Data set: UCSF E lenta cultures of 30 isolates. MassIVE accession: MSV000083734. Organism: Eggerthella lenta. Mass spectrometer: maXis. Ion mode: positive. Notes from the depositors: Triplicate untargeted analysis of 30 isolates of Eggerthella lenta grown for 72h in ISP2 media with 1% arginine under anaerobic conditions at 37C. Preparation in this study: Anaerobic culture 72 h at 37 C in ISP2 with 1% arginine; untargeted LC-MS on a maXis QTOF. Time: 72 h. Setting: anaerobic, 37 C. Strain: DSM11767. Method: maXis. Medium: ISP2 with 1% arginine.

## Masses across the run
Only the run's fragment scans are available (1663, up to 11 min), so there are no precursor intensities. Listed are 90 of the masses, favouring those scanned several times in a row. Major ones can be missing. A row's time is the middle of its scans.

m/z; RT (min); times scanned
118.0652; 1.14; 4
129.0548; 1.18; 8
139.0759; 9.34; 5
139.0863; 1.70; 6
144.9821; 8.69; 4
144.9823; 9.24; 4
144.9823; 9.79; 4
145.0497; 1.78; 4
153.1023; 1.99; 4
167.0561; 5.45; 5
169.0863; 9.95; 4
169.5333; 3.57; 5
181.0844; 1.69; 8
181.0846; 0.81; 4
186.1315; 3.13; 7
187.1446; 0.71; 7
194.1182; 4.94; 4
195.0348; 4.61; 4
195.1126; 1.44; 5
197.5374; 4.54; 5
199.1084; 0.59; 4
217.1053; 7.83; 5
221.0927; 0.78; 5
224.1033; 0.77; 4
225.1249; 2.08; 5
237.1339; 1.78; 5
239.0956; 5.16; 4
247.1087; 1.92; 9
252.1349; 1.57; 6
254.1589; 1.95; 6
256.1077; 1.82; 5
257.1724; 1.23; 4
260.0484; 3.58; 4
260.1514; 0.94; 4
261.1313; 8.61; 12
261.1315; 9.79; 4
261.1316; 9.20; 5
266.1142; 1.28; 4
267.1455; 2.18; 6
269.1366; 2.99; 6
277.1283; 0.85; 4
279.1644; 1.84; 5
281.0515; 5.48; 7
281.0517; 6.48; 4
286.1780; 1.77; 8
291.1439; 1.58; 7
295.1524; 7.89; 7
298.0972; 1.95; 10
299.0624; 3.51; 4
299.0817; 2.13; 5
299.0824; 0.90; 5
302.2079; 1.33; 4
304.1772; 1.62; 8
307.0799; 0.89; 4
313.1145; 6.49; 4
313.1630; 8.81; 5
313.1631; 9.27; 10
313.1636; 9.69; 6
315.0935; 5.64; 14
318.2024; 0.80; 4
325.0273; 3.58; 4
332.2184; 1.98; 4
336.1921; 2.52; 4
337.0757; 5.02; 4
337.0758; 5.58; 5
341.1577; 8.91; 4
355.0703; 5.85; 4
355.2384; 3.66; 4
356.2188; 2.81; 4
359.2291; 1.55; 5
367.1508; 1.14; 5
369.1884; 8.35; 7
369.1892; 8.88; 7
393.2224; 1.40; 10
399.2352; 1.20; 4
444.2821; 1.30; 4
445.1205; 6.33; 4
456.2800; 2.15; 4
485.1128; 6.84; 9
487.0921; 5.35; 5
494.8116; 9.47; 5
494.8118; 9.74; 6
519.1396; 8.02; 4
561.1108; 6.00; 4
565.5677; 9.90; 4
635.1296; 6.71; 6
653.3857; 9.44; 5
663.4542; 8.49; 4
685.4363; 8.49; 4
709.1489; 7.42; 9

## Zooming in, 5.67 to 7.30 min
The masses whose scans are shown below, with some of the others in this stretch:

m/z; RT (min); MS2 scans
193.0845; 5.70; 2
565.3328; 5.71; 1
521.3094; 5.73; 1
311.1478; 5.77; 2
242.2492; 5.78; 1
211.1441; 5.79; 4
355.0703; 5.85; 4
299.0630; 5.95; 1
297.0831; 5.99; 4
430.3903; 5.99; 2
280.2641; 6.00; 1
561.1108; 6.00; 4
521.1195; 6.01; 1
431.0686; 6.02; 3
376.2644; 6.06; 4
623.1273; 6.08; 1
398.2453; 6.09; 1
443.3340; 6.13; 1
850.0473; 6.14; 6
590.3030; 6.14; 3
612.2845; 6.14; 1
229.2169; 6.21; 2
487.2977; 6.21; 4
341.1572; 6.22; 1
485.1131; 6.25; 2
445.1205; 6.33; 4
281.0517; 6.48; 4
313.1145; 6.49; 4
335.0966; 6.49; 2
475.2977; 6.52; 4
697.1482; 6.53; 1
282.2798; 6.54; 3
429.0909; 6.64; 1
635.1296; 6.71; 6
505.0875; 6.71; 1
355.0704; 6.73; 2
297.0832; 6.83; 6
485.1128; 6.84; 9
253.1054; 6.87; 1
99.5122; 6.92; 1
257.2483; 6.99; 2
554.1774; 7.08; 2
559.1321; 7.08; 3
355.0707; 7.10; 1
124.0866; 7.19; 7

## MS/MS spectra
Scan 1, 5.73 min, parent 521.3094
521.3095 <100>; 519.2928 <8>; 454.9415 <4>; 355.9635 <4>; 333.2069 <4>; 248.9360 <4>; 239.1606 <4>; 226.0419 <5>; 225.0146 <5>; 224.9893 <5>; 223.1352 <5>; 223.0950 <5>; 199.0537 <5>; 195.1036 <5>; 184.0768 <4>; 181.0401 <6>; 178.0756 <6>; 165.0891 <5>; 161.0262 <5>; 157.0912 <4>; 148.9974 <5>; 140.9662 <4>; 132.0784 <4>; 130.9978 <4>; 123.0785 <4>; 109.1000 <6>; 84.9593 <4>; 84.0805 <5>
Likely siloxane background ion. This scan alone may not settle the call.

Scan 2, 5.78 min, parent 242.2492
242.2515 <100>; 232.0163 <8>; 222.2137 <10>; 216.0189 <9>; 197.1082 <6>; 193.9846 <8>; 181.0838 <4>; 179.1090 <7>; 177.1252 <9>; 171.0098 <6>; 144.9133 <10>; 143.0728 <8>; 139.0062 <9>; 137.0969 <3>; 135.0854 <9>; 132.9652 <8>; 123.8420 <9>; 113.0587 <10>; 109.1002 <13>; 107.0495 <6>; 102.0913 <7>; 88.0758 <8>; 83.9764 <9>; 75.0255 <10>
Fragments with one fitting formula: 88.0758 C4H10NO+.

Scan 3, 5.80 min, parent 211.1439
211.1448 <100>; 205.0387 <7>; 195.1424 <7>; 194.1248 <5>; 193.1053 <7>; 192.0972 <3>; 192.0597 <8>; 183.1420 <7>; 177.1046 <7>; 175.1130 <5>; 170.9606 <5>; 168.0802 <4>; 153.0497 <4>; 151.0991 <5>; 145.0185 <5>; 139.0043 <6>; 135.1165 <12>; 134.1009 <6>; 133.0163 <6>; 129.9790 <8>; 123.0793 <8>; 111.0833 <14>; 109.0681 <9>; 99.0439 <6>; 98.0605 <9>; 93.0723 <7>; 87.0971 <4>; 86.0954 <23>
Best ion formula, uncertain: C11H19N2O2+. This scan alone may not settle the call.

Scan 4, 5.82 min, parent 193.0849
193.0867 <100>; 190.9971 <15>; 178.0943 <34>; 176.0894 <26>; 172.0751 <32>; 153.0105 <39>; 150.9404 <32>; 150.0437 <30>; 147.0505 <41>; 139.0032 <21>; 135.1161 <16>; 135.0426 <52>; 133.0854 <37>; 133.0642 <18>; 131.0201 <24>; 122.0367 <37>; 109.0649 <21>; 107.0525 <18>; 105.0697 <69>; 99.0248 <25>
Neutral losses: C2H4O2 to 133.0642. Fragments with one fitting formula: 105.0697 C8H9+.

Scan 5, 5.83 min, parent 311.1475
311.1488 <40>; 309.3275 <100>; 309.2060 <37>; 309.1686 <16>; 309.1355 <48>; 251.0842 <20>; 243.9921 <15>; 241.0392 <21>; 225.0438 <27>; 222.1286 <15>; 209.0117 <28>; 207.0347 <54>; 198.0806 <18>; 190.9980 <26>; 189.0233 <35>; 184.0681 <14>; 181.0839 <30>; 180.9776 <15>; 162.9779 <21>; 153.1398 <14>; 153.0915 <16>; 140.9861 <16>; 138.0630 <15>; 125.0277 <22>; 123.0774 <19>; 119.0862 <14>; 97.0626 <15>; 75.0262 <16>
Fragments with one fitting formula: 153.1398 C9H17N2+, 119.0862 C9H11+.

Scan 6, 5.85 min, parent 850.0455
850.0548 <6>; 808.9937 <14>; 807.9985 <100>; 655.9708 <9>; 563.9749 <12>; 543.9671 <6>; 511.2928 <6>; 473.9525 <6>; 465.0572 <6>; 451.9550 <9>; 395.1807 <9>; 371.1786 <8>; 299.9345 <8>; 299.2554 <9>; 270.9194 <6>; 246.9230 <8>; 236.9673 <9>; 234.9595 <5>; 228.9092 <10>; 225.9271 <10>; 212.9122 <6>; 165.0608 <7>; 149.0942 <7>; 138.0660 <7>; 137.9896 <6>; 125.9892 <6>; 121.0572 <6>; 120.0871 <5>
Neutral losses: C3H6 to 807.9985. Fragments with one fitting formula: 138.0660 C6H8N3O+.

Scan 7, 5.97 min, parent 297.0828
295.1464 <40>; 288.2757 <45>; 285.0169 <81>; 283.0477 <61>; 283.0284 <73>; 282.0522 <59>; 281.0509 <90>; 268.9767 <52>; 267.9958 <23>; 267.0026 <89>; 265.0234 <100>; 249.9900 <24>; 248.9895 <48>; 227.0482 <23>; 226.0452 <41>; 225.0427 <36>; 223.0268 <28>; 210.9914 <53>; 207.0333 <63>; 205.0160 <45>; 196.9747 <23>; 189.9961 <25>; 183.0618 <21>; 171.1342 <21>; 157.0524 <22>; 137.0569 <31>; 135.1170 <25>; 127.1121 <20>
Likely siloxane background ion.

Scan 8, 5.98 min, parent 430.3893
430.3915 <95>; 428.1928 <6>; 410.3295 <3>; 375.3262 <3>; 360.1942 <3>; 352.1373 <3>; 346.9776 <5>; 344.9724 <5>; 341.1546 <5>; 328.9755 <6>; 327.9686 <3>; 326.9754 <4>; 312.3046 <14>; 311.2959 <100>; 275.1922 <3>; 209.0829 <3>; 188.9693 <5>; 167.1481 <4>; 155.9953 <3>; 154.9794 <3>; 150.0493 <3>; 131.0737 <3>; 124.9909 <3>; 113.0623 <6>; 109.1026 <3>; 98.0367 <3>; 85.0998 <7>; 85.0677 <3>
Best ion formula, uncertain: C25H52NO4+.

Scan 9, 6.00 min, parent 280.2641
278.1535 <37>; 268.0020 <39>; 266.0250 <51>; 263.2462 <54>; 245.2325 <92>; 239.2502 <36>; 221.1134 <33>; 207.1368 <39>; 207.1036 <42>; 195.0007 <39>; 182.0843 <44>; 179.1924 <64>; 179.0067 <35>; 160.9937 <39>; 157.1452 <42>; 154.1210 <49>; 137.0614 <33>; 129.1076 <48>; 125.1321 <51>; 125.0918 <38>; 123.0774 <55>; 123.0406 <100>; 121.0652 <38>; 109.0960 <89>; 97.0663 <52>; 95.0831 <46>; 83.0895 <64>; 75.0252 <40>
Best ion formula, uncertain: C18H34NO+. Some main peaks are unassigned, so the spectrum may be mixed.

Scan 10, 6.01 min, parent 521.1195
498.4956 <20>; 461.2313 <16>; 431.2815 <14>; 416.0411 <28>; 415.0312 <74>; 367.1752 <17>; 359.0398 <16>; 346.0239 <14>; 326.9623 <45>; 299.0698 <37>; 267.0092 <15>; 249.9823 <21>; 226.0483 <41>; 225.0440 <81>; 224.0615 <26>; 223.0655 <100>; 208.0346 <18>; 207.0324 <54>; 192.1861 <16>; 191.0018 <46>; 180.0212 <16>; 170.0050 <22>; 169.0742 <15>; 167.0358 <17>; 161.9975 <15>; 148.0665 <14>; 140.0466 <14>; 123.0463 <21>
Likely siloxane background ion. This scan alone may not settle the call.

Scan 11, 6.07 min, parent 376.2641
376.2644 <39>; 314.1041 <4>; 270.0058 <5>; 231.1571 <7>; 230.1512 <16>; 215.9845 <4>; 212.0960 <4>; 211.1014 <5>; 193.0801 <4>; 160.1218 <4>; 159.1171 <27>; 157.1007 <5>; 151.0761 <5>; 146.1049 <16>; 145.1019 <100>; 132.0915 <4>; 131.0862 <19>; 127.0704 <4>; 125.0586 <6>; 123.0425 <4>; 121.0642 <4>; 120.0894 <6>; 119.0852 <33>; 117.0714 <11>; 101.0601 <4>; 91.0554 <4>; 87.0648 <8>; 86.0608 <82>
Ion C26H34NO+, likely [M+H]+ of C26H33NO; structure open. This scan alone may not settle the call.

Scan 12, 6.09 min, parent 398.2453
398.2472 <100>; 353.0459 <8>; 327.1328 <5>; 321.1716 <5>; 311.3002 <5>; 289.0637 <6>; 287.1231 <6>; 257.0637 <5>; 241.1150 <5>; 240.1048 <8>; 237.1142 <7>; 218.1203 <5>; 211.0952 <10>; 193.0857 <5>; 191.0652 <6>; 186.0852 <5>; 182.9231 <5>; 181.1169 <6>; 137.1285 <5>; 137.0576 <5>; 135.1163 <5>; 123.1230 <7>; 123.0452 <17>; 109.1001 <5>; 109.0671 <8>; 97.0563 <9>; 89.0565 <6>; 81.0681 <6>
Elutes with scan 11, and the two masses fit one molecule, C26H33NO, as [M+H]+ there and [M+Na]+ here. That would make the ion C26H33NNaO+.

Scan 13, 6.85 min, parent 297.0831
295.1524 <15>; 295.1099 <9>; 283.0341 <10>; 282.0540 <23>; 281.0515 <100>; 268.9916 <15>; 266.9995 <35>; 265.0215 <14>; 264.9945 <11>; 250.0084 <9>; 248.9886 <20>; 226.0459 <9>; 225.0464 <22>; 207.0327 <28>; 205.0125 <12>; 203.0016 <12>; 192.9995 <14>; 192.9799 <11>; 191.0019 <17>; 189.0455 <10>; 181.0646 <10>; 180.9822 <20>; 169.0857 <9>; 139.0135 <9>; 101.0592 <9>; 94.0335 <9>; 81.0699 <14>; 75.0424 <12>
Likely siloxane background ion.

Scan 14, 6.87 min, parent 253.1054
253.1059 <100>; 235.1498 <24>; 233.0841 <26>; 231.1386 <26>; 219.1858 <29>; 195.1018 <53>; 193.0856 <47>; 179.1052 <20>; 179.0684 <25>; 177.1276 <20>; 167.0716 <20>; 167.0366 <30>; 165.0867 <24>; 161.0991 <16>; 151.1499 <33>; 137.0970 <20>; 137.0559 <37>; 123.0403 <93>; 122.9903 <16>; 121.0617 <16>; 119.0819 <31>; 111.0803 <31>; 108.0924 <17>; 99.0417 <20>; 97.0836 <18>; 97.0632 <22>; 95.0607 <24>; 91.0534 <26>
Neutral losses: C2H2O3 to 179.1052, C5H8O4 to 121.0617. Best ion formula, uncertain: C11H18NaO5+. This spectrum alone may not be enough to confirm it.

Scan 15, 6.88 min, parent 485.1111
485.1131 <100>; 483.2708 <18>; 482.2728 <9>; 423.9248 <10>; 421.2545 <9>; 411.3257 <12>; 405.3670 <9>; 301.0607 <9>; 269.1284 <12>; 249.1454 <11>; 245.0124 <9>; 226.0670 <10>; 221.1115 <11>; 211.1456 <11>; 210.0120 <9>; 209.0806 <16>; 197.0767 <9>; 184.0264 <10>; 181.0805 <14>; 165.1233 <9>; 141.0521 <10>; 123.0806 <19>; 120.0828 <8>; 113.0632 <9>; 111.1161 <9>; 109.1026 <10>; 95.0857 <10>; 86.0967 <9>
Best ion formula, uncertain: C23H21F3N2NaO3S+. Another ion of the same compound would help confirm this.

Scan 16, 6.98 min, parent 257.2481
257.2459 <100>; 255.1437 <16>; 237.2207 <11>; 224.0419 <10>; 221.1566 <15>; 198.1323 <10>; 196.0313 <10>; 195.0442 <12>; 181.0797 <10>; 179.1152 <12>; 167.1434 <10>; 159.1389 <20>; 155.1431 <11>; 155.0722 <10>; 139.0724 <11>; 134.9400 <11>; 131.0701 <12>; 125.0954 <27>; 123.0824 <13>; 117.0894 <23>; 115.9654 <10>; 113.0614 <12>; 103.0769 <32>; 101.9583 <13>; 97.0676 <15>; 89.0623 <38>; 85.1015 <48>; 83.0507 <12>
Fragments with one fitting formula: 159.1389 C9H19O2+, 85.1015 C6H13+.

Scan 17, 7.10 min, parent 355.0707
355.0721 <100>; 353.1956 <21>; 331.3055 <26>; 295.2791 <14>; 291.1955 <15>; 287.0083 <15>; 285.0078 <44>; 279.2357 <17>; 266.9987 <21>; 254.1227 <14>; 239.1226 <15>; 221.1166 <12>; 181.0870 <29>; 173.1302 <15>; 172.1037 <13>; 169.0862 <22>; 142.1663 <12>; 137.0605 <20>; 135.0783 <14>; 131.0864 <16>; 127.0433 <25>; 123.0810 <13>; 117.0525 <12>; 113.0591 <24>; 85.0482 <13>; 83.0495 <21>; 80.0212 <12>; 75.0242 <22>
Neutral losses: C5H8 to 287.0083. Fragments with one fitting formula: 131.0864 C10H11+, 123.0810 C8H11O+, 83.0495 C5H7O+.

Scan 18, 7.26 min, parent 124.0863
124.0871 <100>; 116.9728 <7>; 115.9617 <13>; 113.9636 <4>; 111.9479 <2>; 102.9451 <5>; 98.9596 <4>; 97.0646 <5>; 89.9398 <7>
Best ion formula, uncertain: C6H10N3+. This scan alone may not settle the call.

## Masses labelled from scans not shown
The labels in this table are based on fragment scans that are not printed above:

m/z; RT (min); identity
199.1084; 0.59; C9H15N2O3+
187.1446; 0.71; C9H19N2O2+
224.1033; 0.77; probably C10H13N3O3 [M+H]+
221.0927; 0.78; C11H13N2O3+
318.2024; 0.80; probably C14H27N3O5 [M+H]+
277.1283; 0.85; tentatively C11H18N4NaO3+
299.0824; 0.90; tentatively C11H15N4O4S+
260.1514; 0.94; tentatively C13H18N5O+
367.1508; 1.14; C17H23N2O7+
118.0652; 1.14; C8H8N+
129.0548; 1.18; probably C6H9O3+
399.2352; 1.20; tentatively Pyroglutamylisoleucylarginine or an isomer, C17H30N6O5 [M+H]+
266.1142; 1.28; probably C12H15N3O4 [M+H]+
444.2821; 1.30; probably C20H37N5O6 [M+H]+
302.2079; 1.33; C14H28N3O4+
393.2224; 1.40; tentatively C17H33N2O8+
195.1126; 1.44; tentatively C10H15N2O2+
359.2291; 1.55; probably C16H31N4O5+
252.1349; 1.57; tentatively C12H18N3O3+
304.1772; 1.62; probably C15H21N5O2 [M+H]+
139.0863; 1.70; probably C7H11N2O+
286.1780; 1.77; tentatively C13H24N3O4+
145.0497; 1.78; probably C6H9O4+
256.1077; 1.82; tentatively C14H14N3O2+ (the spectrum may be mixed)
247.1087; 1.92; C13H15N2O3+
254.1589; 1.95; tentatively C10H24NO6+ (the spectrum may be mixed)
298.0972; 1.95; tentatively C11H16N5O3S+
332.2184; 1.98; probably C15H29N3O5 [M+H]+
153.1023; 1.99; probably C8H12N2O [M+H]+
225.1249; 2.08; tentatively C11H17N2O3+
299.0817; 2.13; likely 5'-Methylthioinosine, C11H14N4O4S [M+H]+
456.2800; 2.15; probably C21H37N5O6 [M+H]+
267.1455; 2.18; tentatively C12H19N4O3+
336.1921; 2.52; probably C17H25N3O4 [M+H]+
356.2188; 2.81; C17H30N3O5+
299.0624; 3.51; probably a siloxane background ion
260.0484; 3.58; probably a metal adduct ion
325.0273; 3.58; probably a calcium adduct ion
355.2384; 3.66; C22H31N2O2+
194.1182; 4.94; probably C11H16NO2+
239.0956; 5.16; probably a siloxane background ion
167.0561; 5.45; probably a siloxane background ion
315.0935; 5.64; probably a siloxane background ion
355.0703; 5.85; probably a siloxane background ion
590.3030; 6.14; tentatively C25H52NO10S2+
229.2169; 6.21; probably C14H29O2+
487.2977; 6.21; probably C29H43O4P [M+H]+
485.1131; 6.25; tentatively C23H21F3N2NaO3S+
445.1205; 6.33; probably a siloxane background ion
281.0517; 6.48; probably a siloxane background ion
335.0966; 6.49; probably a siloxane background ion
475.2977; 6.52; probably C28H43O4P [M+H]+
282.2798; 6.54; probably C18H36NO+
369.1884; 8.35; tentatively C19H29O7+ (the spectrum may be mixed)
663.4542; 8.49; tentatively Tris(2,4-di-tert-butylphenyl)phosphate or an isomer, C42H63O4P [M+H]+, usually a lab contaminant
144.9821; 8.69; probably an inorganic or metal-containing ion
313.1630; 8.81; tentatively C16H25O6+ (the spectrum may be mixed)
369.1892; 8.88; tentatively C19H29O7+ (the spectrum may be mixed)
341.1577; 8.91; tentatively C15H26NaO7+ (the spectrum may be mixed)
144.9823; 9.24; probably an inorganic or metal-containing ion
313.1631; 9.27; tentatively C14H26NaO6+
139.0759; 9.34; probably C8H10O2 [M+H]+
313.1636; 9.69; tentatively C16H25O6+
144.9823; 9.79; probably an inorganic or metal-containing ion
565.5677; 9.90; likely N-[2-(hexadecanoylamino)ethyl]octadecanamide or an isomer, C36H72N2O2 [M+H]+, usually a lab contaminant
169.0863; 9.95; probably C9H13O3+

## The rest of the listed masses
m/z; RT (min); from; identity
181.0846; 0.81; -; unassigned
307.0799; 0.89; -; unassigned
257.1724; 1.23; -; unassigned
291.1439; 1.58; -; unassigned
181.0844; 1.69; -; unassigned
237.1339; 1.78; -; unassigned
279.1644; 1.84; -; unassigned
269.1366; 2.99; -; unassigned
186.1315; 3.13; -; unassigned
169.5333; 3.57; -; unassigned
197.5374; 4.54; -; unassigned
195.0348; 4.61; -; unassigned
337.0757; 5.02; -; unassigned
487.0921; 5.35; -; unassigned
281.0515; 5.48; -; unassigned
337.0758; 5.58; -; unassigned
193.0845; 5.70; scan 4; unassigned
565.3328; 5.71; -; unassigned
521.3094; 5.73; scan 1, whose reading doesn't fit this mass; unassigned
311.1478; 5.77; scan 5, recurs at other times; unassigned (perhaps background, or a peak's tail)
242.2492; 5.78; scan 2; unassigned
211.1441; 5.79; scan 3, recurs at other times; tentatively C11H19N2O2+ (perhaps background, or a peak's tail)
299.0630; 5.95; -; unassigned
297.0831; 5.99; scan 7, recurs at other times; probably a siloxane background ion (perhaps background, or a peak's tail)
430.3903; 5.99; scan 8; tentatively C25H52NO4+
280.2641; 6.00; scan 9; tentatively C18H34NO+ (the spectrum may be mixed)
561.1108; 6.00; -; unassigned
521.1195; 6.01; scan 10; probably a siloxane background ion
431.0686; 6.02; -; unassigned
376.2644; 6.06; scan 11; probably C26H33NO [M+H]+
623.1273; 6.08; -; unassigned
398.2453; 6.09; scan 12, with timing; probably [M+Na]+ of the molecule that gives 376.2644 (C26H33NO)
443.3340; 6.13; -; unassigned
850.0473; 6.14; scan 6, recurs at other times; unassigned (perhaps background, or a peak's tail)
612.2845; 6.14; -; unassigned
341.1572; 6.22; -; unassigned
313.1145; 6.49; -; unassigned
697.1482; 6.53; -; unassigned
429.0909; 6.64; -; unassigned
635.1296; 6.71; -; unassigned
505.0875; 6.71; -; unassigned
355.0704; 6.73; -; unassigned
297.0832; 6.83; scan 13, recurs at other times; probably a siloxane background ion (perhaps background, or a peak's tail)
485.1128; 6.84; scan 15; tentatively C23H21F3N2NaO3S+
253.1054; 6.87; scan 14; tentatively C11H18NaO5+
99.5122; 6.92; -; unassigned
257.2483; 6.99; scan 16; unassigned
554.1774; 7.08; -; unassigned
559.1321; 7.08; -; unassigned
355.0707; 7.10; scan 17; unassigned
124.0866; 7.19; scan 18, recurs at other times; tentatively C6H10N3+ (perhaps background, or a peak's tail)
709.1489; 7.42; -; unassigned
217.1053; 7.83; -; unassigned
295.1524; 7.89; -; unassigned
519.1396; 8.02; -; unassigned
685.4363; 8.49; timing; probably [M+Na]+ of the molecule that gives 663.4542 (tentatively Tris(2,4-di-tert-butylphenyl)phosphate or an isomer), usually a lab contaminant
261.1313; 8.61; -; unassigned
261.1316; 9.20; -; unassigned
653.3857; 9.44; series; likely a PEG-type polymer or detergent, one of a series with steps of C2H4O
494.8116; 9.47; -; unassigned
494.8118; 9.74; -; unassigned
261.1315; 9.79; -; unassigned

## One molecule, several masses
- At 6.06 min, 2 masses probably come from one molecule, C26H33NO: 376.2644 [M+H]+ and 398.2453 [M+Na]+.
- At 8.49 min, 2 masses probably come from one molecule, tentatively Tris(2,4-di-tert-butylphenyl)phosphate or an isomer (C42H63O4P), usually a lab contaminant: 663.4542 [M+H]+ and 685.4363 [M+Na]+.